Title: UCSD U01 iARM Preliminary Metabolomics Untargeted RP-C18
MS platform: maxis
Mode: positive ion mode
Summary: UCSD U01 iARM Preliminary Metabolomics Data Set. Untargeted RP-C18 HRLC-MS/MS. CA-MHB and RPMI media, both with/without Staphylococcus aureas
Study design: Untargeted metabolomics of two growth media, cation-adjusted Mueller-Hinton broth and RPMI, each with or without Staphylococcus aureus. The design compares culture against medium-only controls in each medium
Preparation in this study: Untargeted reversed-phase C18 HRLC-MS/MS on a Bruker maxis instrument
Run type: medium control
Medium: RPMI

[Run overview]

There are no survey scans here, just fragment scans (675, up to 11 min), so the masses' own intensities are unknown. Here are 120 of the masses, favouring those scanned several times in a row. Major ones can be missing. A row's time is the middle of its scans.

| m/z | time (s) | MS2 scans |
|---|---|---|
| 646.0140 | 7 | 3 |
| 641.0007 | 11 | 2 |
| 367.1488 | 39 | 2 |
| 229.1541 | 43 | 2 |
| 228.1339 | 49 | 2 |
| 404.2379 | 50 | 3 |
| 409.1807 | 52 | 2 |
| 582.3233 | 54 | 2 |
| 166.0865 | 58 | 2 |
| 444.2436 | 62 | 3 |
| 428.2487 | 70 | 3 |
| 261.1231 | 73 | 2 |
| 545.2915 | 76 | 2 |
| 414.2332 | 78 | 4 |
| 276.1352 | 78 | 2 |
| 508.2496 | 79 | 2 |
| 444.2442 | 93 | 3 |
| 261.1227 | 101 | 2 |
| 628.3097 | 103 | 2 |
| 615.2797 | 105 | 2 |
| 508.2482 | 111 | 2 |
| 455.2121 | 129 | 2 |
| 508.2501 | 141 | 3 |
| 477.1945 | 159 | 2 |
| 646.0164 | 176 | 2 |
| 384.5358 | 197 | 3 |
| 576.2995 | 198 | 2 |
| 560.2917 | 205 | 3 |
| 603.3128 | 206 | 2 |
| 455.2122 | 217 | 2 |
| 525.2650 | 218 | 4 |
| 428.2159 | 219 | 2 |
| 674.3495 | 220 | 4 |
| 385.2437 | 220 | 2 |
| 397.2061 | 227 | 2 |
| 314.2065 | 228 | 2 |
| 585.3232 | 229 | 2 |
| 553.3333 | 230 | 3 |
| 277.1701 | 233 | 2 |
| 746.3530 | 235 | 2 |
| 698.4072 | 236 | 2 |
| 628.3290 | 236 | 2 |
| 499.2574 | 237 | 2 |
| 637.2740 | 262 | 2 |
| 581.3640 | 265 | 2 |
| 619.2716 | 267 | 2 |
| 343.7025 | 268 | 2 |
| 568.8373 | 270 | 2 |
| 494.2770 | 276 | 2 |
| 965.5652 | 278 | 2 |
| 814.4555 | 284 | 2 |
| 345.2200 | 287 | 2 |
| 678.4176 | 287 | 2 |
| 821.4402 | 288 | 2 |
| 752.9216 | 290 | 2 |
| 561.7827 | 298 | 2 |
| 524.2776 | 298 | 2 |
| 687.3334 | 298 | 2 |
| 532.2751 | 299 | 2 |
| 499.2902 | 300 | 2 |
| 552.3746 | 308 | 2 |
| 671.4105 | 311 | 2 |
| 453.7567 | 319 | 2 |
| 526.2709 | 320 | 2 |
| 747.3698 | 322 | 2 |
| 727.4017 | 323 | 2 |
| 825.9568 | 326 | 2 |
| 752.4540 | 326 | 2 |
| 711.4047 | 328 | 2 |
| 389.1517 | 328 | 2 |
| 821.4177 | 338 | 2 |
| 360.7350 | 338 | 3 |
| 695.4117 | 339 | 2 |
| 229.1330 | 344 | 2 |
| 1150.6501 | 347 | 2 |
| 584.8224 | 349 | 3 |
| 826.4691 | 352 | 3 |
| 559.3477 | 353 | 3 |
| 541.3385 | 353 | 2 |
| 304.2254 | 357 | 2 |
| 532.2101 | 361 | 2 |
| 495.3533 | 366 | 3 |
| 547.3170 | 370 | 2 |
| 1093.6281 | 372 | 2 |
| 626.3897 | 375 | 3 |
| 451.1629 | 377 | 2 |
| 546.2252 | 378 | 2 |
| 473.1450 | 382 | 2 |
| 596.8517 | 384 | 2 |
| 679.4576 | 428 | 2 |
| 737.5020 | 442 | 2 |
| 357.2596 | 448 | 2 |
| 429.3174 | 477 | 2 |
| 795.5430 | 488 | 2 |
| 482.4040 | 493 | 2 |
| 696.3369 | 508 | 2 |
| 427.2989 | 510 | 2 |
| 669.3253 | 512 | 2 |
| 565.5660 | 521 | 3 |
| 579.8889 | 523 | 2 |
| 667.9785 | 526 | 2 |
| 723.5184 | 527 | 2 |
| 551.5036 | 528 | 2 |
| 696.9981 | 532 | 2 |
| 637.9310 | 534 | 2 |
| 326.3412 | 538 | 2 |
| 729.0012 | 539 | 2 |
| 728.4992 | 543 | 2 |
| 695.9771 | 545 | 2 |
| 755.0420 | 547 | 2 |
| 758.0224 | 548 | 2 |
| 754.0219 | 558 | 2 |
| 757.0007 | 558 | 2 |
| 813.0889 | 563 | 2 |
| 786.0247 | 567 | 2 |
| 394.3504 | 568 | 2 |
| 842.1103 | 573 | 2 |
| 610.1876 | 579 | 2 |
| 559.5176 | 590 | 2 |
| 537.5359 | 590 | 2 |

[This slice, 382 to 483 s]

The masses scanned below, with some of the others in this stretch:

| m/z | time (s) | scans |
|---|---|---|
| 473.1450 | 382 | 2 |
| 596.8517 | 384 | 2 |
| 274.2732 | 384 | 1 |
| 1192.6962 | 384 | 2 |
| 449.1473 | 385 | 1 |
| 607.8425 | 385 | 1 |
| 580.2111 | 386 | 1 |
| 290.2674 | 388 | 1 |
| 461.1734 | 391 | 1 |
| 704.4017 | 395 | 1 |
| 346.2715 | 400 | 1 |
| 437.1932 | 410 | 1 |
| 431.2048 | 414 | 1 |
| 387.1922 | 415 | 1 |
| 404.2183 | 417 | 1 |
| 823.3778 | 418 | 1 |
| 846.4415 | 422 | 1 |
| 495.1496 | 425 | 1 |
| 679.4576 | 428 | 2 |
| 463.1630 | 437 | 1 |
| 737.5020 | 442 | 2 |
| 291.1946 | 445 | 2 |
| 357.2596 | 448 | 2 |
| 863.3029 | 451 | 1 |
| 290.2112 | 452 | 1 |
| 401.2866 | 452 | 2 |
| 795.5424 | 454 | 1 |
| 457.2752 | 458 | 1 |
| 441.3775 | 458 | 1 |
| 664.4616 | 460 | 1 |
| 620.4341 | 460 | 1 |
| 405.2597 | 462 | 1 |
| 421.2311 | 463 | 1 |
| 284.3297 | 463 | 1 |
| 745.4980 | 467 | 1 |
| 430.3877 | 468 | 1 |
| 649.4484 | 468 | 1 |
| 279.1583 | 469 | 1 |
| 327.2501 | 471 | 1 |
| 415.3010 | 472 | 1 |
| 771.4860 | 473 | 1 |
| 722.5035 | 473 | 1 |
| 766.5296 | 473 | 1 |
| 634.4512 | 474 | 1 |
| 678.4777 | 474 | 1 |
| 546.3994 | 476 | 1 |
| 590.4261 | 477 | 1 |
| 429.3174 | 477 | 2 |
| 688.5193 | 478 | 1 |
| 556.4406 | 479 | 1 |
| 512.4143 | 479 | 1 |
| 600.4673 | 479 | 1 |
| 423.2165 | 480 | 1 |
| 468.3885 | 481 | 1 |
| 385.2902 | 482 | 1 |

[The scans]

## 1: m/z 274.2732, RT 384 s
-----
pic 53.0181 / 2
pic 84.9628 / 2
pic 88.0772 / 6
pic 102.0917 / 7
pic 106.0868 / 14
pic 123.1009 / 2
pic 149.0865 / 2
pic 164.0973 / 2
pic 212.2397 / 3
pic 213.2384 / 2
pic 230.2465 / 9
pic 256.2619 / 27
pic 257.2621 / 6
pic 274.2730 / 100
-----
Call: The ion is C16H36NO2+. Confidence 0.94.
Assigned peaks:
- 88.0772 C4H10NO+ (loss of C12H26O)
- 102.0917 C5H12NO+ (loss of C11H24O)
- 106.0868 C4H12NO2+ (loss of C12H24)
- 212.2397 C14H30N+ (loss of C2H6O2)
- 230.2465 C14H32NO+ (loss of C2H4O)
- 256.2619 C16H34NO+ (loss of H2O)
- 274.2730 precursor
Possible structures (probability):
- Palmitic acid, CCCCCCCCCCCCCCCC(=O)O as [M+NH4]+: 26%
- Lauryldiethanolamine, CCCCCCCCCCCCN(CCO)CCO as [M+H]+: 23%
- not listed: 51%

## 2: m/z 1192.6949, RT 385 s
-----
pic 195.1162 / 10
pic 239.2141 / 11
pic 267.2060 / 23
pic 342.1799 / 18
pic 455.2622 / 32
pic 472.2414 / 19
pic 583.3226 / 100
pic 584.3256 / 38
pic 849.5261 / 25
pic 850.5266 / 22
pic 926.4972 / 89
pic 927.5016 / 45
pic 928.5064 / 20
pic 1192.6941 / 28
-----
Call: Best ion formula, uncertain: C60H94N11O14+. Confidence 0.59.
Assigned peaks:
- 195.1162 C15H15+
- 239.2141 C14H27N2O+
- 1192.6941 precursor

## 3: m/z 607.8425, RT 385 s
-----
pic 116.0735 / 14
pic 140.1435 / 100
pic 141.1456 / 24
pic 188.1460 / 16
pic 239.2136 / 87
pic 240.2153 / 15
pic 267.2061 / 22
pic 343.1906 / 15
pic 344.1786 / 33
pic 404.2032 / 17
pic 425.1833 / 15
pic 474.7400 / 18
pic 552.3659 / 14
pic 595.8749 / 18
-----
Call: Small ions: 140.1435 C9H18N+.

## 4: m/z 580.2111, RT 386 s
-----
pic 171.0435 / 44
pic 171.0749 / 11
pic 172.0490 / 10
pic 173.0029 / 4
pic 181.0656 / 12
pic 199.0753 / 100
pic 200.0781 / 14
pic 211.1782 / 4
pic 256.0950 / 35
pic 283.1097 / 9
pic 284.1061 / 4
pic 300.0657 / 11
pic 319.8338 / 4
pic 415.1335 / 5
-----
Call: Best ion formula, uncertain: C30H34N3O7S+. Confidence 0.52.
Assigned peaks:
- 173.0029 C5H5N2O3S+

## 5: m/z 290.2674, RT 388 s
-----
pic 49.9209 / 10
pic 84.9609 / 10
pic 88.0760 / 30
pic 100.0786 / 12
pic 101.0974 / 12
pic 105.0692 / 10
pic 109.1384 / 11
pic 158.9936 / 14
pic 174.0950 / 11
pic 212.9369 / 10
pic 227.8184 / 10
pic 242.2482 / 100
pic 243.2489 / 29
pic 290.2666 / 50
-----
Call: Best ion formula, uncertain: C16H36NO3+. This scan alone may not settle the call. Confidence 0.83.
Assigned peaks:
- 88.0760 C4H10NO+
- 101.0974 C6H13O+ (loss of C10H23NO2)
- 105.0692 C8H9+
- 242.2482 C15H32NO+ (loss of CH4O2)
- 290.2666 precursor

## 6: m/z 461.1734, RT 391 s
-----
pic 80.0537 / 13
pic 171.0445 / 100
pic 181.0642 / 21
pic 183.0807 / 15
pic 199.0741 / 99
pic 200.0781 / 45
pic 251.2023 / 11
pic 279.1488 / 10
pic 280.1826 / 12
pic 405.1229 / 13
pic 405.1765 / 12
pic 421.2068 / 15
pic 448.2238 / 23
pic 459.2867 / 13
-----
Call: No confident match or formula.

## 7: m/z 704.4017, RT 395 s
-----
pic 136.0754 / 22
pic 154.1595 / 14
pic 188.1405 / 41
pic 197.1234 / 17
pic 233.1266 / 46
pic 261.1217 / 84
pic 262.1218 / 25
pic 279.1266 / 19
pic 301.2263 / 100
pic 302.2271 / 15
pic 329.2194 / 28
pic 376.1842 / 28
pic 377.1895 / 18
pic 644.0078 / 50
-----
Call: Ion C39H54N5O7+, likely [M+H]+ of C39H53N5O7; structure open. Confidence 0.77. Likely class: Carboxylic acids and derivatives. This scan alone may not settle the call.
Assigned peaks:
- 136.0754 C8H10NO+
- 154.1595 C10H20N+
- 188.1405 C8H18N3O2+
- 197.1234 C5H17N4O4+
- 329.2194 C15H29N4O4+

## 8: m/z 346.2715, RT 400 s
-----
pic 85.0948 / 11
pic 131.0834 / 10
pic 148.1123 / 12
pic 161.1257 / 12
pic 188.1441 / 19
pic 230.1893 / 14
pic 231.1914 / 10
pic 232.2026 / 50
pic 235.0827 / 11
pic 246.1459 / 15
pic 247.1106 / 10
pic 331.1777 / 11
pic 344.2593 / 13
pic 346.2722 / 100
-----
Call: Unassigned.

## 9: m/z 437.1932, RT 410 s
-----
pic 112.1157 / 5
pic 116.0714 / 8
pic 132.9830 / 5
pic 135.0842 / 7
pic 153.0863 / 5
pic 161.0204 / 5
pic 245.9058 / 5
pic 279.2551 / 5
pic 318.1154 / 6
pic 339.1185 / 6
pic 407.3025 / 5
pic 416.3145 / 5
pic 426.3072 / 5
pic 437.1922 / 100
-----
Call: Best ion formula, uncertain: C24H30NaO6+. This ion alone may not settle the call.

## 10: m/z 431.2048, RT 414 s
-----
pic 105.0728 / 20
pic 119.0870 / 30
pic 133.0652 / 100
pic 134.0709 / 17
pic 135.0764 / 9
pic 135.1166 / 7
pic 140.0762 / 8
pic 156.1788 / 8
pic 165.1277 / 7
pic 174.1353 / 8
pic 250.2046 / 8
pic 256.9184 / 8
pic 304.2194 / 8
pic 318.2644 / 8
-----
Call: Best ion formula, uncertain: C24H31O7+. Confidence 0.55.
Assigned peaks:
- 119.0870 C9H11+
- 133.0652 C9H9O+
- 135.1166 C10H15+
- 165.1277 C11H17O+

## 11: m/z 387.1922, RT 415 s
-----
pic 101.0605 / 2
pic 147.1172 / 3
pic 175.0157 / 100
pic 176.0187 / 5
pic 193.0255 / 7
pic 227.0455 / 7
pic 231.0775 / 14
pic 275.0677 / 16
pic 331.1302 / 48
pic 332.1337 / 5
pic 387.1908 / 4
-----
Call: Best ion formula, uncertain: C19H32O6P+. Confidence 0.66.
Assigned peaks:
- 175.0157 C6H8O4P+
- 193.0255 C6H10O5P+ (loss of C13H22O)
- 227.0455 C10H12O4P+ (loss of C9H20O2)
- 231.0775 C10H16O4P+ (loss of C9H16O2)
- 275.0677 C11H16O6P+ (loss of C8H16)
- 331.1302 C15H24O6P+ (loss of C4H8)
- 387.1908 precursor
Possible structures for C19H31O6P [M+H]+ (probability):
- CC(C)(C)c1ccc(OP2(=O)OCC(CO)(CO)CO2)c(C(C)(C)C)c1 (in silico): 18%
- not listed: 82%

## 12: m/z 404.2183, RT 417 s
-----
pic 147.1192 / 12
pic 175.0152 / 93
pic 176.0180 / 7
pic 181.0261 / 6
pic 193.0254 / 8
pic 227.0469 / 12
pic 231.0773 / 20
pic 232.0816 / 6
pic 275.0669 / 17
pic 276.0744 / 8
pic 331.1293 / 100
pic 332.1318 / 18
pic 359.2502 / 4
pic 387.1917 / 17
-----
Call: Best ion formula, uncertain: C19H35NO6P+. Confidence 0.64.
Assigned peaks:
- 147.1192 C11H15+
- 175.0152 C6H8O4P+
- 181.0261 C5H10O5P+
- 193.0254 C6H10O5P+
- 231.0773 C10H16O4P+ (loss of C9H19NO2)
- 275.0669 C11H16O6P+ (loss of C8H19N)
- 331.1293 C15H24O6P+ (loss of C4H11N)
- 387.1917 C19H32O6P+ (loss of NH3)
Possible structures for C19H31O6P [M+NH4]+ (probability):
- CC(C)(C)c1ccc(OP2(=O)OCC(CO)(CO)CO2)c(C(C)(C)C)c1 (in silico): 16%
- not listed: 84%

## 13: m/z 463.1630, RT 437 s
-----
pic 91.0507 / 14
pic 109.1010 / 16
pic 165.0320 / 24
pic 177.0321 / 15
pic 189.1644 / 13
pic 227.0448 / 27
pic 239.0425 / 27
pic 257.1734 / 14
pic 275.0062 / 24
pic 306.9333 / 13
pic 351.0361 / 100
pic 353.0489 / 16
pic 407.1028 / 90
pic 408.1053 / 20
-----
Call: Precursor loses C4H8 to 407.1028.

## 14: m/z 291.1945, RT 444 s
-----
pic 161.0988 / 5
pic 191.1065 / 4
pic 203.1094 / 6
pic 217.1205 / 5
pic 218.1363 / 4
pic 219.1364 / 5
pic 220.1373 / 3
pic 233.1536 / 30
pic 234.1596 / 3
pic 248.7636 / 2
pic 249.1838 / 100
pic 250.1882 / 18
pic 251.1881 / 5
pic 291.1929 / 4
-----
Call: The ion is C18H27O3+. Confidence 1.00.
Assigned peaks:
- 203.1094 C13H15O2+ (loss of C5H12O)
- 219.1364 C14H19O2+ (loss of C4H8O)
- 233.1536 C15H21O2+ (loss of C3H6O)
- 249.1838 C16H25O2+ (loss of C2H2O)
Possible structures (probability):
- COC(=O)CC(O)c1cc(C(C)(C)C)c(O)c(C(C)(C)C)c1 as [M+H-H2O]+: 8%
- 1-(3,5-ditert-butyl-4-hydroxyphenyl)butane-1,3-dione, CC(=O)CC(=O)c1cc(C(C)(C)C)c(O)c(C(C)(C)C)c1 as [M+H]+: 5%
- not listed: 87%

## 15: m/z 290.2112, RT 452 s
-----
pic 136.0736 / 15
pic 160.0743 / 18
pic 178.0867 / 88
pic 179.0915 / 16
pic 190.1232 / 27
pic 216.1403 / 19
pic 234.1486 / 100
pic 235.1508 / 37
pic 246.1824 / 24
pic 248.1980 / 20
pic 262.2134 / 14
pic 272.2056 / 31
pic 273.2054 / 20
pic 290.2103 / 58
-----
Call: Best ion formula, uncertain: C18H28NO2+. Confidence 0.57.
Assigned peaks:
- 178.0867 C10H12NO2+ (loss of C8H16)
- 190.1232 C12H16NO+ (loss of C6H12O)
- 216.1403 C14H18NO+ (loss of C4H10O)
- 234.1486 C14H20NO2+ (loss of C4H8)
- 290.2103 precursor

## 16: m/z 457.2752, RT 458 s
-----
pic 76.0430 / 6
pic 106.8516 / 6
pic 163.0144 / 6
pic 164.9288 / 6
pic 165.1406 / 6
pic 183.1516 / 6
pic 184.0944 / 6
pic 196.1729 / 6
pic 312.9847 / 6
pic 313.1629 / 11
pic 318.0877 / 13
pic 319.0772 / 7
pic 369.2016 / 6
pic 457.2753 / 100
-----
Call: Best ion formula, uncertain: C22H42NaO8+. This ion alone may not settle the call.

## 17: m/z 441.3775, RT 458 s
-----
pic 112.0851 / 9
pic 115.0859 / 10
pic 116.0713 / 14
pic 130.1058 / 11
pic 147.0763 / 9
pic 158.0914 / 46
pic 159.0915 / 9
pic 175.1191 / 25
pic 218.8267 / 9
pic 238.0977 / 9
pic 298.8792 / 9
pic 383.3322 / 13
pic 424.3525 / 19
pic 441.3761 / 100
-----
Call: Likely CCCCCCCCCCCCCCCCCC(=O)NC(CCCN=C(N)N)C(=O)O or a close isomer (C24H48N4O3, [M+H]+). Confidence 0.74. Likely class: Carboxylic acids and derivatives.
Assigned peaks:
- 115.0859 C5H11N2O+
- 116.0713 C5H10NO2+
- 147.0763 C5H11N2O3+
- 158.0914 C6H12N3O2+
- 159.0915 C10H11N2+
- 175.1191 C6H15N4O2+
- 383.3322 C22H43N2O3+ (loss of C2H6N2)
- 424.3525 C24H46N3O3+ (loss of NH3)
Possible structures for C24H48N4O3 [M+H]+ (probability):
- CCCCCCCCCCCCCCCCCC(=O)NC(CCCN=C(N)N)C(=O)O: 45%
- CCCCCCCCCCCCCCCCCCC(=O)NC(CCN=C(N)N)C(=O)O: 3%
- not listed: 52%

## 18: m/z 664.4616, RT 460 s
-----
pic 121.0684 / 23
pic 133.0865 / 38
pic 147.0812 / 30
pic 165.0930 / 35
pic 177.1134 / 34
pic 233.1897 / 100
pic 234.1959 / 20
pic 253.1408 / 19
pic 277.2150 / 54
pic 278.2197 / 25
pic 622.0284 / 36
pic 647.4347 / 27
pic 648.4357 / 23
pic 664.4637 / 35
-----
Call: The ion is C34H66NO11+. Confidence 0.99.
Assigned peaks:
- 133.0865 C6H13O3+
- 147.0812 C10H11O+
- 165.0930 C10H13O2+
- 177.1134 C8H17O4+
- 233.1897 C16H25O+
- 277.2150 C18H29O2+
- 647.4347 C34H63O11+ (loss of NH3)
- 648.4357 C33H62NO11+ (loss of CH4)
- 664.4637 precursor

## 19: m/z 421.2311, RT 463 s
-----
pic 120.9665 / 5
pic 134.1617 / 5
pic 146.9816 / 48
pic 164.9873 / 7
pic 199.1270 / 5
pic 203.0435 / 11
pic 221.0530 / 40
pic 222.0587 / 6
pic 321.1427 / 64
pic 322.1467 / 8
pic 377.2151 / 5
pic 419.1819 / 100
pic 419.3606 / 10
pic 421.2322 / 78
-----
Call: The ion is C18H39NaO7P+.

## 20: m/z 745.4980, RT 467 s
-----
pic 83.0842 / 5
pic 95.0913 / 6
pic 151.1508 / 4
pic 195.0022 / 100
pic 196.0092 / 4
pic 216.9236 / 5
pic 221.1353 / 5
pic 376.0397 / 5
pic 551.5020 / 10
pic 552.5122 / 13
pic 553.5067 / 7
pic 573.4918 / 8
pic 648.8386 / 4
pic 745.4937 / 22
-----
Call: Ion C38H75NaO10P+, likely [M+Na]+ of C38H75O10P; structure open. Confidence 0.78. Likely class: Glycerophospholipids.
Assigned peaks:
- 83.0842 C6H11+
- 221.1353 C17H17+
- 745.4937 precursor

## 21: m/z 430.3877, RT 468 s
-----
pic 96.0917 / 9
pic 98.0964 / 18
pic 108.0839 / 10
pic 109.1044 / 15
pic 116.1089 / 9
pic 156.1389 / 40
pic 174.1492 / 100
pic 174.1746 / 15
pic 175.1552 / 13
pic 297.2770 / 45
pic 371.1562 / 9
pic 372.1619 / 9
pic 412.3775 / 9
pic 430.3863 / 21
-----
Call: Tentatively bis(2-hydroxyethyl)-methyl-(2-octadecanoyloxyethyl)azanium, CCCCCCCCCCCCCCCCCC(=O)OCC[N+](C)(CCO)CCO or a related isomer (C25H52NO4, [M]+). This scan alone may not settle the call. Confidence 0.53.
Assigned peaks:
- 98.0964 C6H12N+
- 116.1089 C6H14NO+
- 156.1389 C9H18NO+
- 174.1492 C9H20NO2+
- 297.2770 C19H37O2+ (loss of C6H15NO2)
- 412.3775 C25H50NO3+ (loss of H2O)
- 430.3863 precursor

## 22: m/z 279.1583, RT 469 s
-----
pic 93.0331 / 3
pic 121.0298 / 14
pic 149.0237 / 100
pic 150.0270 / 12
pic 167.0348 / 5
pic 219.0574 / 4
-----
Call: Ion C16H23O4+, likely [M+H]+ of C16H22O4; structure open. Confidence 0.93. Likely class: Benzene and substituted derivatives.
Assigned peaks:
- 121.0298 C7H5O2+ (loss of C9H18O2)
- 149.0237 C8H5O3+ (loss of C8H18O)
- 167.0348 C8H7O4+ (loss of C8H16)
Possible structures for C16H22O4 [M+H]+ (probability):
- Octyl hydrogen phthalate, CCCCCCCCOC(=O)c1ccccc1C(=O)O: 10%
- Diisobutyl phthalate, CC(C)COC(=O)c1ccccc1C(=O)OCC(C)C: 7%
- Dibutyl phthalate, CCCCOC(=O)c1ccccc1C(=O)OCCCC: 5%
- Butyl isobutyl phthalate, CCCCOC(=O)c1ccccc1C(=O)OCC(C)C: 3%
- not listed: 75%

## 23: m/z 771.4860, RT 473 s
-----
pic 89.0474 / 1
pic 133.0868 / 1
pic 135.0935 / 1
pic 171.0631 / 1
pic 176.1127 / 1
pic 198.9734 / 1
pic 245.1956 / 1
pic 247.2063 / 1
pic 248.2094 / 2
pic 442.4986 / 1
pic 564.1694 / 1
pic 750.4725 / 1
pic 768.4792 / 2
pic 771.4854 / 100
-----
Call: Best ion formula, uncertain: C39H72NaO13+. This ion alone may not settle the call.

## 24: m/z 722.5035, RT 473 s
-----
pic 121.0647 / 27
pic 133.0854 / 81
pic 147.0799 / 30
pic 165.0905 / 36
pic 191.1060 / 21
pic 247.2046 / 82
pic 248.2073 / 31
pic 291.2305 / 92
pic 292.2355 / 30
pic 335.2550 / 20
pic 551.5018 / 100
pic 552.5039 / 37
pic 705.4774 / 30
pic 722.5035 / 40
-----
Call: The ion is C37H72NO12+. Confidence 0.97.
Assigned peaks:
- 121.0647 C8H9O+
- 133.0854 C6H13O3+
- 147.0799 C10H11O+
- 165.0905 C10H13O2+
- 191.1060 C12H15O2+
- 247.2046 C17H27O+
- 291.2305 C19H31O2+
- 551.5018 C35H67O4+ (loss of C2H5NO8)
- 705.4774 C37H69O12+ (loss of NH3)
- 722.5035 precursor

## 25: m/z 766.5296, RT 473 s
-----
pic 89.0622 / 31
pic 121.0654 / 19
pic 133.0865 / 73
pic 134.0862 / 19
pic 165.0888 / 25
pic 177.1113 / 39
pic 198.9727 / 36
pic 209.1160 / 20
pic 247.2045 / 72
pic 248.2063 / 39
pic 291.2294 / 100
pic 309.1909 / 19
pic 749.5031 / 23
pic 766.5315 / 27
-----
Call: Best ion formula, uncertain: C39H76NO13+. Confidence 0.59.
Assigned peaks:
- 121.0654 C8H9O+
- 133.0865 C6H13O3+
- 177.1113 C8H17O4+
- 209.1160 C12H17O3+
- 247.2045 C17H27O+
- 309.1909 C14H29O7+
- 749.5031 C39H73O13+ (loss of NH3)
- 766.5315 precursor
Possible structures for C39H72O13 [M+NH4]+ (probability):
- CCCCCCCCCc1ccc(OCCOCCOCCOCCOCCOCCOCCOCCOCCOCCOCCOCCO)cc1: 48%
- not listed: 52%

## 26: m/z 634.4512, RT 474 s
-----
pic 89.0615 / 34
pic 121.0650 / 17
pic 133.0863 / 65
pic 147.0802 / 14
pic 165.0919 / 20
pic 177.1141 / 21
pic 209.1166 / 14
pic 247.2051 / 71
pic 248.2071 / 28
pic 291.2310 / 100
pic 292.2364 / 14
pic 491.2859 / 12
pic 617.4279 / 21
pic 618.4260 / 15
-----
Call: Level 3: C33H60O10 | [M+NH4]+ | Nonoxynol-9 or isomer | CCCCCCCCCc1ccc(OCCOCCOCCOCCOCCOCCOCCOCCOCCO)cc1. Class: Benzenoids > Phenol ethers.
Assigned peaks:
- 89.0615 C4H9O2+
- 121.0650 C8H9O+
- 133.0863 C6H13O3+
- 147.0802 C10H11O+
- 165.0919 C10H13O2+
- 177.1141 C8H17O4+
- 209.1166 C12H17O3+
- 247.2051 C17H27O+
- 291.2310 C19H31O2+
- 491.2859 C24H43O10+ (loss of C9H21N)
- 617.4279 C33H61O10+ (loss of NH3)

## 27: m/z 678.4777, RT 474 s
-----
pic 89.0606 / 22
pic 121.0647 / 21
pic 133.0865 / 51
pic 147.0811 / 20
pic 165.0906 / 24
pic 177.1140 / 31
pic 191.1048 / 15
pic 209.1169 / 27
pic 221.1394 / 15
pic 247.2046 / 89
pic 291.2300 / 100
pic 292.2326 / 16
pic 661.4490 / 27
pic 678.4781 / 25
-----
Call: Ion C35H68NO11+, likely [M+NH4]+ of C35H64O11; structure open. This scan alone may not settle the call. Confidence 0.75.
Assigned peaks:
- 89.0606 C4H9O2+
- 121.0647 C8H9O+
- 133.0865 C6H13O3+
- 147.0811 C10H11O+
- 165.0906 C10H13O2+
- 177.1140 C8H17O4+
- 209.1169 C12H17O3+
- 221.1394 C10H21O5+
- 247.2046 C17H27O+
- 291.2300 C19H31O2+
- 661.4490 C35H65O11+ (loss of NH3)
- 678.4781 precursor
Possible structures for C35H64O11 [M+NH4]+ (probability):
- CCCCCCCCCc1ccc(OCCOCCOCCOCCOCCOCCOCCOCCOCCOCCO)cc1: 31%
- CCCCCCCCCc1ccccc1OCCOCCOCCOCCOCCOCCOCCOCCOCCOCCO: 7%
- not listed: 62%

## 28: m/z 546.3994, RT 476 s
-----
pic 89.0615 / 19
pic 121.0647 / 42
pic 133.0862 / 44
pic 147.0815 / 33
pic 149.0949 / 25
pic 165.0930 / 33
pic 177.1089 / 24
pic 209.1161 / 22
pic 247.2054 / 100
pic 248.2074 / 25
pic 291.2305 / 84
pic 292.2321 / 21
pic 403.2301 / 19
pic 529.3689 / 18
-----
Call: Ion C29H56NO8+, likely [M+NH4]+ of C29H52O8; structure open. Confidence 0.92.
Assigned peaks:
- 121.0647 C8H9O+
- 147.0815 C10H11O+
- 149.0949 C10H13O+
- 165.0930 C10H13O2+
- 209.1161 C12H17O3+
- 247.2054 C17H27O+
- 291.2305 C19H31O2+
- 403.2301 C20H35O8+ (loss of C9H21N)
Possible structures for C29H52O8 [M+NH4]+ (probability):
- CCCCCCCCCc1ccc(OCCOCCOCCOCCOCCOCCOCCO)cc1: 20%
- CCCCCCC(C)(C)c1ccc(OCCOCCOCCOCCOCCOCCOCCO)cc1: 17%
- not listed: 63%

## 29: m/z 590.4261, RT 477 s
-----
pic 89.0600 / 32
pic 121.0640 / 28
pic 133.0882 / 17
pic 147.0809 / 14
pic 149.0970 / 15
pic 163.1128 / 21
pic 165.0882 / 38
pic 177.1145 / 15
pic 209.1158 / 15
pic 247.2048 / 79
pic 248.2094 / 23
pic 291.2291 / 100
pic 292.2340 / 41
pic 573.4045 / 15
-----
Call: Best ion formula, uncertain: C31H60NO9+. Confidence 0.81.
Assigned peaks:
- 121.0640 C8H9O+
- 147.0809 C10H11O+
- 149.0970 C10H13O+
- 163.1128 C11H15O+
- 209.1158 C12H17O3+
- 247.2048 C17H27O+
- 573.4045 C31H57O9+ (loss of NH3)

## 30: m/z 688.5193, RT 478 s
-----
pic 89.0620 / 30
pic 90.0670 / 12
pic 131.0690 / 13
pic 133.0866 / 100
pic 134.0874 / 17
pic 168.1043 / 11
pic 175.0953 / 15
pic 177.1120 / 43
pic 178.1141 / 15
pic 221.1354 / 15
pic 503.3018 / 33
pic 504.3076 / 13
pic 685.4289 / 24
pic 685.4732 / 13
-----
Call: Best ion formula, uncertain: C34H74NO12+. Confidence 0.58.
Assigned peaks:
- 131.0690 C6H11O3+
- 133.0866 C6H13O3+
- 168.1043 C9H14NO2+
- 175.0953 C8H15O4+
- 177.1120 C8H17O4+
- 221.1354 C17H17+
Possible structures for C34H70O12 [M+NH4]+ (probability):
- CCCCCCCCCCCCOCCOCCOCCOCCOCCOCCOCCOCCOCCOCCOCCO: 21%
- not listed: 79%

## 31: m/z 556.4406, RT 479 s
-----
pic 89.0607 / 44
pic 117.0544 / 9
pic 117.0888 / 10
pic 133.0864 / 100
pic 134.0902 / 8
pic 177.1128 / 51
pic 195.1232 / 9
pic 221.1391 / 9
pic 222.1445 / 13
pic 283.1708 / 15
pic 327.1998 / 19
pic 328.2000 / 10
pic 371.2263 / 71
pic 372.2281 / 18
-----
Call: Ion C28H62NO9+, likely [M+NH4]+ of C28H58O9; structure open. Confidence 0.88. Likely class: Organooxygen compounds.
Assigned peaks:
- 89.0607 C4H9O2+
- 117.0544 C5H9O3+
- 133.0864 C6H13O3+
- 177.1128 C8H17O4+
- 195.1232 C8H19O5+
- 221.1391 C10H21O5+
- 327.1998 C14H31O8+
- 328.2000 C13H30NO8+
- 371.2263 C16H35O9+ (loss of C12H27N)
Possible structures for C28H58O9 [M+NH4]+ (probability):
- Octaethylene glycol monododecyl ether, CCCCCCCCCCCCOCCOCCOCCOCCOCCOCCOCCOCCO: 46%
- not listed: 54%

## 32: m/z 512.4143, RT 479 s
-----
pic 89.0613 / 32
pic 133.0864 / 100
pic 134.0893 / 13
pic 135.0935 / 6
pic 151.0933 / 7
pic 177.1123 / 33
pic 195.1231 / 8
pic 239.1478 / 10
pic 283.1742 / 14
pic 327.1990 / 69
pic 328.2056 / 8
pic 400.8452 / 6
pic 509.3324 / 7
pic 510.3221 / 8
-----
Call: Ion C26H58NO8+, likely [M+NH4]+ of C26H54O8; structure open. Confidence 0.91. Likely class: Organooxygen compounds.
Assigned peaks:
- 89.0613 C4H9O2+
- 133.0864 C6H13O3+
- 177.1123 C8H17O4+
- 195.1231 C8H19O5+
- 239.1478 C10H23O6+
- 283.1742 C12H27O7+
- 327.1990 C14H31O8+ (loss of C12H27N)
Possible structures for C26H54O8 [M+NH4]+ (probability):
- Dodecylheptaglycol, CCCCCCCCCCCCOCCOCCOCCOCCOCCOCCOCCO: 38%
- CCCCCCCCCCC(C)OCCOCCOCCOCCOCCOCCOCCO (in silico): 4%
- CCCCCCCC(CCCC)OCCOCCOCCOCCOCCOCCOCCO: 4%
- not listed: 54%

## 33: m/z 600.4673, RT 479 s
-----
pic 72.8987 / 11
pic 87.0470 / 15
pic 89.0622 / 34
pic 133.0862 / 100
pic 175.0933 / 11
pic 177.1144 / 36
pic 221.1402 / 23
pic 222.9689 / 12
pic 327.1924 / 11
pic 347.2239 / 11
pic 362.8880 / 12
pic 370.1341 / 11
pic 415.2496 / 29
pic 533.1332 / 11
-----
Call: Tentatively Polidocanol, CCCCCCCCCCCCOCCOCCOCCOCCOCCOCCOCCOCCOCCO or a related isomer (C30H62O10, [M+NH4]+).

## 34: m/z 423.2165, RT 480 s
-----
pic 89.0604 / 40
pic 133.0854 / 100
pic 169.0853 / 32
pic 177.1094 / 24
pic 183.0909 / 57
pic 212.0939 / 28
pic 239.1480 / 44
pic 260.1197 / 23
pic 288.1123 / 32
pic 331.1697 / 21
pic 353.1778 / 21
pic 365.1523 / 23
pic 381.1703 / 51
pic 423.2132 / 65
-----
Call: Precursor loses C3H6 to 381.1703. Small ions: 89.0604 C4H9O2+. Possible markers: 89.0604 (polyethylene glycol unit).

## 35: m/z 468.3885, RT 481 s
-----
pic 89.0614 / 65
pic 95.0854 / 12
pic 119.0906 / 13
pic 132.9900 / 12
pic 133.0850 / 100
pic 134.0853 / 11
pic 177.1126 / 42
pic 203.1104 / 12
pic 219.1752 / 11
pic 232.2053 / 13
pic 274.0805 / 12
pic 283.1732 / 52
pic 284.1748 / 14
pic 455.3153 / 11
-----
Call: Best ion formula, uncertain: C24H54NO7+. The call may need more than this one scan. Confidence 0.62.
Assigned peaks:
- 95.0854 C7H11+
- 219.1752 C15H23O+
- 232.2053 C16H26N+
- 283.1732 C12H27O7+ (loss of C12H27N)
Possible structures for C24H50O7 [M+NH4]+ (probability):
- Hexaethylene glycol monododecyl ether, CCCCCCCCCCCCOCCOCCOCCOCCOCCOCCO: 9%
- CCCCCCCC(CCCC)OCCOCCOCCOCCOCCOCCO: 3%
- not listed: 88%

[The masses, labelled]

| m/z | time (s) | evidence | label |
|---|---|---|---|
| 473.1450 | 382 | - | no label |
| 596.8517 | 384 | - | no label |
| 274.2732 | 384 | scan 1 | C16H36NO2+ |
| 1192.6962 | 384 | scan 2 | tentatively C60H94N11O14+ |
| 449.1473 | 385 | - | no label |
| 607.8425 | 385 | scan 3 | no label |
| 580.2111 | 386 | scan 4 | tentatively C30H34N3O7S+ |
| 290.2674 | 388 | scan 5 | tentatively C16H36NO3+ |
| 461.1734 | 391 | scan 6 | no label |
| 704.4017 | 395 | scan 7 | probably C39H53N5O7 [M+H]+ |
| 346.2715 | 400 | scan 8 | no label |
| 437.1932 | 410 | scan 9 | tentatively C24H30NaO6+ |
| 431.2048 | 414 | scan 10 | tentatively C24H31O7+ |
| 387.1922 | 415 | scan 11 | tentatively C19H32O6P+ |
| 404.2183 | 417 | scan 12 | tentatively C19H35NO6P+ |
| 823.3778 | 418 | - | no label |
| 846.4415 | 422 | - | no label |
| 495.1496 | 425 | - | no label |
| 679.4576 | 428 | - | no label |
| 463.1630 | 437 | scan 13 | no label |
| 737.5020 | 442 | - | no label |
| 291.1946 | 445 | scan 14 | C18H27O3+ |
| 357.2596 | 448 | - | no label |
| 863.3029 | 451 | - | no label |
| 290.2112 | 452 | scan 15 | tentatively C18H28NO2+ |
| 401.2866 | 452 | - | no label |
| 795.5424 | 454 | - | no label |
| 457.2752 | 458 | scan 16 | tentatively C22H42NaO8+ |
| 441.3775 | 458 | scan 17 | likely CCCCCCCCCCCCCCCCCC(=O)NC(CCCN=C(N)N)C(=O)O or an isomer, C24H48N4O3 [M+H]+ |
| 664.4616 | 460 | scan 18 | C34H66NO11+ |
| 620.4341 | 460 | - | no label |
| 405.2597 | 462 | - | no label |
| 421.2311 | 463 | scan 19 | probably C18H39NaO7P+ |
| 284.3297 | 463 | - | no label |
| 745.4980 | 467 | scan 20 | probably C38H75O10P [M+Na]+ |
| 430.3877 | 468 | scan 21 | tentatively bis(2-hydroxyethyl)-methyl-(2-octadecanoyloxyethyl)azanium or an isomer, C25H52NO4 [M]+, usually a lab contaminant |
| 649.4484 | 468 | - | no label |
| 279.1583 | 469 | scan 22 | probably C16H22O4 [M+H]+ |
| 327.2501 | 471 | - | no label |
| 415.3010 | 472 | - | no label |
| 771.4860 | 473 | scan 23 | tentatively C39H72NaO13+ |
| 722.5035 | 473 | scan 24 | C37H72NO12+, in a PEG-type series, so probably a contaminant |
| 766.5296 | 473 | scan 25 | tentatively C39H76NO13+, in a PEG-type series, so probably a contaminant |
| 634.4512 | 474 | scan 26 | tentatively Nonoxynol-9 or an isomer, C33H60O10 [M+NH4]+, usually a lab contaminant |
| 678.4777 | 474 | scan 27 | probably C35H64O11 [M+NH4]+, in a PEG-type series, so probably a contaminant |
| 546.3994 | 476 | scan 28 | probably C29H52O8 [M+NH4]+, in a PEG-type series, so probably a contaminant |
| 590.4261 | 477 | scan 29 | tentatively C31H60NO9+, in a PEG-type series, so probably a contaminant |
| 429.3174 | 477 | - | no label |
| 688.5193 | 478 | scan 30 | tentatively C34H74NO12+ |
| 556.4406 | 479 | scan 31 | probably C28H58O9 [M+NH4]+ |
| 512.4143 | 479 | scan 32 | probably C26H54O8 [M+NH4]+ |
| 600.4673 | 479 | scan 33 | tentatively Polidocanol or an isomer, C30H62O10 [M+NH4]+, usually a lab contaminant |
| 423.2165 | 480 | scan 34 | no label |
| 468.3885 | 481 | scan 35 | tentatively C24H54NO7+ |
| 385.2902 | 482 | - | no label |